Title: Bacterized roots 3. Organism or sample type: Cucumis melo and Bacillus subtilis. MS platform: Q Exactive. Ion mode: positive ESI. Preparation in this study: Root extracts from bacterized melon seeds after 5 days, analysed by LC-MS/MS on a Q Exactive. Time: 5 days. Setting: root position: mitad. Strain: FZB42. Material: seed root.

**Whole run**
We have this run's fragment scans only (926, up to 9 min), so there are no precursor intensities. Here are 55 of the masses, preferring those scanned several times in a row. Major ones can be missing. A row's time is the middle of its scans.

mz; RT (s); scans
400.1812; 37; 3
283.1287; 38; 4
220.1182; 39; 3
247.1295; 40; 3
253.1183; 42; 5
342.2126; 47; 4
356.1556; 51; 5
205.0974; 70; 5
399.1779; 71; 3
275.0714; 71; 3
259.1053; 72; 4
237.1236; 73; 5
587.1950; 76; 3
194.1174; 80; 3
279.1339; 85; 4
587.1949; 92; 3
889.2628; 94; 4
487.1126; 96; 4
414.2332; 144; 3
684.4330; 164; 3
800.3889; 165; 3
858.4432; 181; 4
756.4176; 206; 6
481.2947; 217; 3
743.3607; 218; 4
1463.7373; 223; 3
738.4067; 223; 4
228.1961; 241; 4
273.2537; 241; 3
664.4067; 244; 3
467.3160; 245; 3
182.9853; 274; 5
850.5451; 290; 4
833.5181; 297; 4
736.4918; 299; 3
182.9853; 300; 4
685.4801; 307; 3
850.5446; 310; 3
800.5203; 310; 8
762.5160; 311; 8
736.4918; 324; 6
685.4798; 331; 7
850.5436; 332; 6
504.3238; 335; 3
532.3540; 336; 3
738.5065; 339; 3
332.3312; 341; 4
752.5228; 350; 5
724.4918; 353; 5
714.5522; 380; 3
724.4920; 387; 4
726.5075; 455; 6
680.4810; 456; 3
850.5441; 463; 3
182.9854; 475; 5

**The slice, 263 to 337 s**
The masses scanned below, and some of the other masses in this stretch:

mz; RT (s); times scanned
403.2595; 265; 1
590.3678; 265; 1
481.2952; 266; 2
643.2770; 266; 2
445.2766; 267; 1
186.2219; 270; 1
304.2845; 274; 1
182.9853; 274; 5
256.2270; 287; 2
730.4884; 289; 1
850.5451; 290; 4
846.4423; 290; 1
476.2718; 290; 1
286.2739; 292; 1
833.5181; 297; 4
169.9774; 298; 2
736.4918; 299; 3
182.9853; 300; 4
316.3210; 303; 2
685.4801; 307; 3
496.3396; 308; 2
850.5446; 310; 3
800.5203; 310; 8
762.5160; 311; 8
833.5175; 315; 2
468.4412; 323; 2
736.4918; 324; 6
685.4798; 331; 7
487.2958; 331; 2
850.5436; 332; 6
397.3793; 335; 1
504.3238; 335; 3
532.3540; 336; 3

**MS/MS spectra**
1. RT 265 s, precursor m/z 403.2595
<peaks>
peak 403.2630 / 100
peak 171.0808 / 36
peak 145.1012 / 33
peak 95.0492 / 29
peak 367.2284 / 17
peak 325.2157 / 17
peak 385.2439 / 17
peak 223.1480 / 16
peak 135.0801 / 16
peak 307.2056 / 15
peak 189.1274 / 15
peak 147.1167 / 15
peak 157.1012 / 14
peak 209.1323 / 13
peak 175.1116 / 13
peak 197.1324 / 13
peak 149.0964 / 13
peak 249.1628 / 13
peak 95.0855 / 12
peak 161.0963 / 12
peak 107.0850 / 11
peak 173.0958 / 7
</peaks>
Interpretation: Small ions: 157.1012 C12H13+, 147.1167 C11H15+, 145.1012 C11H13+, 135.0801 C9H11O+, 95.0492 C6H7O+. No confident formula. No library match.

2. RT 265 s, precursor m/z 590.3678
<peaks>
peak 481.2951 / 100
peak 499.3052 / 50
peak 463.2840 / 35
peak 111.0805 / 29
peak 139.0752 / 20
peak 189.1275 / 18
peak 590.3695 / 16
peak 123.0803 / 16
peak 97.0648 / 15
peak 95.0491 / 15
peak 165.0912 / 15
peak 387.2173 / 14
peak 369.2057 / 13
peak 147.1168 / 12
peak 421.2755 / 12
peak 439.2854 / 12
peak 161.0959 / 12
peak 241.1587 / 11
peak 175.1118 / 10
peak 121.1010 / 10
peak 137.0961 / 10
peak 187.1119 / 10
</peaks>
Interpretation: Mass differences fit C3H9NO2 to 499.3052. Tentatively CCC(=O)OC(C)(C)C=CC(=O)C(C)(O)C1C(O)CC2(C)C3CC=C4C(CC(O)C(=O)C4(C)C)C3(C)C(=O)CC12C (C33H48O8, [M+NH4]+). Estimated probability 0.61.
Structure candidates for C33H48O8 [M+NH4]+, most likely first: CCC(=O)OC(C)(C)C=CC(=O)C(C)(O)C1C(O)CC2(C)C3CC=C4C(CC(O)C(=O)C4(C)C)C3(C)C(=O)CC12C (61%) | not listed (39%)

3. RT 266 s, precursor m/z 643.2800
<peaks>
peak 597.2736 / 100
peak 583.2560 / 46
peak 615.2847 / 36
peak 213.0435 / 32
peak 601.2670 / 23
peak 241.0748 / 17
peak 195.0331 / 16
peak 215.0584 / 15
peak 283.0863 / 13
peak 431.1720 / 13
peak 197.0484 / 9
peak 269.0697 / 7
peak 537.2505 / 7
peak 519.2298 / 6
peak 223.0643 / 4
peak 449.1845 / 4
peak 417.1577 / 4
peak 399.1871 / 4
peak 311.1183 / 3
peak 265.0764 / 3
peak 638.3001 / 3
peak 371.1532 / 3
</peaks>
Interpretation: Mass differences fit CO to 615.2847, CH2O2 to 597.2736. No confident formula. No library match.

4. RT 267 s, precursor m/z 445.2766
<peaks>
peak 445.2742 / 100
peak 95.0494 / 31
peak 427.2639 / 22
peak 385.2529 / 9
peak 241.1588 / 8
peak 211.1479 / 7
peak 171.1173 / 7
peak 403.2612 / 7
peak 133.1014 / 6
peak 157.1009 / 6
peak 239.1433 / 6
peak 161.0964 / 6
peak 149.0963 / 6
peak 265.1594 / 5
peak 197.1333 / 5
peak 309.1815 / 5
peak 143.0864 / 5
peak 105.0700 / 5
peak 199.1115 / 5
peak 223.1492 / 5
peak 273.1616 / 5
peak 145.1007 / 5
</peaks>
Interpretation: Small ions: 171.1173 C13H15+, 157.1009 C12H13+, 149.0963 C10H13O+, 133.1014 C10H13+, 95.0494 C6H7O+. No confident formula. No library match.

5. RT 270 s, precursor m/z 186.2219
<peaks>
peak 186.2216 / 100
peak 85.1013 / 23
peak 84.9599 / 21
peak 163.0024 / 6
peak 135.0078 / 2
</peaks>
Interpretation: The ion is C12H28N+.

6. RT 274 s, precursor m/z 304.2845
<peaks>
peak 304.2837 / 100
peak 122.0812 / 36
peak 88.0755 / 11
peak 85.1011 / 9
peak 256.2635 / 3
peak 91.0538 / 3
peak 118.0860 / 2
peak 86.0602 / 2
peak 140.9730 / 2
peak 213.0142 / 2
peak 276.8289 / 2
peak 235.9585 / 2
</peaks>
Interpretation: [M+H]+ of C17H37NO3; a weak lead is N,N-bis(2-hydroxyethyl)tridecan-1-amine oxide, CCCCCCCCCCCCC[N+]([O-])(CCO)CCO or something close to it. Estimated probability 0.64.

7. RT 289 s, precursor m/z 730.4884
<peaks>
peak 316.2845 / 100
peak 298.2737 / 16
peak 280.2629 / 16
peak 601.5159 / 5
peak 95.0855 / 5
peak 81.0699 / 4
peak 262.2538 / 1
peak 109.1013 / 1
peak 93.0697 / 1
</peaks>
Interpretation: Candidate ion formulas, none certain: C42H68NO9+ 0.65. If right, neutral C42H67NO9, [M+H]+. If C42H68NO9+: peaks explained: 316.2845 C18H38NO3+, 298.2737 C18H36NO2+. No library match.

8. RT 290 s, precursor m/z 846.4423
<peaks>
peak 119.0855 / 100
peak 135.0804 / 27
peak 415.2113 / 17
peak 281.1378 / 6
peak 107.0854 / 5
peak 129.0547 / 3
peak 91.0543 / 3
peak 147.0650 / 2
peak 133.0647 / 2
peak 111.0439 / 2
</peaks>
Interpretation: Small ions: 135.0804 C9H11O+, 119.0855 C9H11+, 107.0854 C8H11+. No confident formula. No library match.

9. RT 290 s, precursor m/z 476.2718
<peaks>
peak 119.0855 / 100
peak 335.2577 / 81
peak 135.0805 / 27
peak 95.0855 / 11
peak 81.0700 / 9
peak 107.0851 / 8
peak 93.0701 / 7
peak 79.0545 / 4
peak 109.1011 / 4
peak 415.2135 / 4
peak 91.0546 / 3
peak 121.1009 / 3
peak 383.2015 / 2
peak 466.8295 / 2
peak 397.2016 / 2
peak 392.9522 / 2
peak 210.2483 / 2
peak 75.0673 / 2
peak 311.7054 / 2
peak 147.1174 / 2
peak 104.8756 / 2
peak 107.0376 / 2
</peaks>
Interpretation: Small ions: 135.0805 C9H11O+, 119.0855 C9H11+, 107.0851 C8H11+, 95.0855 C7H11+, 81.0700 C6H9+. No confident formula. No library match.

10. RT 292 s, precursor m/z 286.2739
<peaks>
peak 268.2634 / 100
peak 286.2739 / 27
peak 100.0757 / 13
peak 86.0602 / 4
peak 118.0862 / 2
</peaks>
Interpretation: Mass differences fit H2O to 268.2634. Fragment formulas: 268.2634 C17H34NO+, 100.0757 C5H10NO+. C17H36NO2+; most likely C17H35NO2 as [M+H]+. No structure assigned. Estimated probability 0.89.

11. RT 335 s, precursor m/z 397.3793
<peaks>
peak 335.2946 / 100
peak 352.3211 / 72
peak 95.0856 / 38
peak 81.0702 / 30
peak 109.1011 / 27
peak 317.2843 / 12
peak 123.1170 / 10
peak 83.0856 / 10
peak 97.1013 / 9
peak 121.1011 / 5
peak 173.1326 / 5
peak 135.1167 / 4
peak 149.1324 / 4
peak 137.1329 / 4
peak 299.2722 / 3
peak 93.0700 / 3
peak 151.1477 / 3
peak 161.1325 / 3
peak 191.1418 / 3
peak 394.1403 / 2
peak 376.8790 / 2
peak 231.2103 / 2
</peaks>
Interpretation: Mass differences fit C2H7N to 352.3211. Small ions: 123.1170 C9H15+, 109.1011 C8H13+, 95.0856 C7H11+, 83.0856 C6H11+, 81.0702 C6H9+. Candidate ion formulas, none certain: C24H49N2O2+ 0.17. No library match.

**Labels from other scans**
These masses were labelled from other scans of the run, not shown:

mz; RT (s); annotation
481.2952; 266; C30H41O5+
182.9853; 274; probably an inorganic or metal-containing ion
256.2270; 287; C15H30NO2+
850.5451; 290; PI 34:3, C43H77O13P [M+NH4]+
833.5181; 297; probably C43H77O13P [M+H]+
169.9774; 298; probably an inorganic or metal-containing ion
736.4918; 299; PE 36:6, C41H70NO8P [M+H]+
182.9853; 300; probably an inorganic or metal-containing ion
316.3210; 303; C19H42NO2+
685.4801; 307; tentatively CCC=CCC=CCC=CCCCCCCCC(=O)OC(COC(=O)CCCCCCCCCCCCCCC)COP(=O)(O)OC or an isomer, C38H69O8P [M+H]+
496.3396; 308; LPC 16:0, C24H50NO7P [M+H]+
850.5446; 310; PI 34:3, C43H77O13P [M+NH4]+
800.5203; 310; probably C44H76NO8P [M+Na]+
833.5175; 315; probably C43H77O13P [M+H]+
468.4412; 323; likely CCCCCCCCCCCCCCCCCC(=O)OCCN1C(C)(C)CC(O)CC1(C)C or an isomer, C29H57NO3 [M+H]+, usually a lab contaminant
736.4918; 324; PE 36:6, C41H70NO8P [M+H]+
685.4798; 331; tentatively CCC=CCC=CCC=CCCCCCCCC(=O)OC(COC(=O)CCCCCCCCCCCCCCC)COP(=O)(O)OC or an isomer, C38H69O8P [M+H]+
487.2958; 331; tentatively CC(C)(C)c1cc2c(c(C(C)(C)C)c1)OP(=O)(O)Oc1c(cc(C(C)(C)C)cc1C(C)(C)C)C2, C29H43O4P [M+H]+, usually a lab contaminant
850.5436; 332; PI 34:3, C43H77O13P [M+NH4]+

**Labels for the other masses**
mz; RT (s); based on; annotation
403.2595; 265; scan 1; unlabelled
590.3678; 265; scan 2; tentatively CCC(=O)OC(C)(C)C=CC(=O)C(C)(O)C1C(O)CC2(C)C3CC=C4C(CC(O)C(=O)C4(C)C)C3(C)C(=O)CC12C, C33H48O8 [M+NH4]+
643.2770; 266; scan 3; unlabelled
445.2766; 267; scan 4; unlabelled
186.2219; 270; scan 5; probably C12H28N+
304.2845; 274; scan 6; tentatively N,N-bis(2-hydroxyethyl)tridecan-1-amine oxide or an isomer, C17H37NO3 [M+H]+, usually a lab contaminant
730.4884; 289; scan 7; unlabelled
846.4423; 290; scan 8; unlabelled
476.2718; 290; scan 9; unlabelled
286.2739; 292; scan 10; probably C17H35NO2 [M+H]+
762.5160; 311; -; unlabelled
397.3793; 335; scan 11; unlabelled
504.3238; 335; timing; probably [M+NH4]+ of the molecule that gives 487.2958 (C29H43O4P), usually a lab contaminant
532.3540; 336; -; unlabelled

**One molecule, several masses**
- At 331 s, 2 masses probably come from one molecule, tentatively CC(C)(C)c1cc2c(c(C(C)(C)C)c1)OP(=O)(O)Oc1c(cc(C(C)(C)C)cc1C(C)(C)C)C2 (C29H43O4P), usually a lab contaminant: 487.2958 [M+H]+ and 504.3238 [M+NH4]+.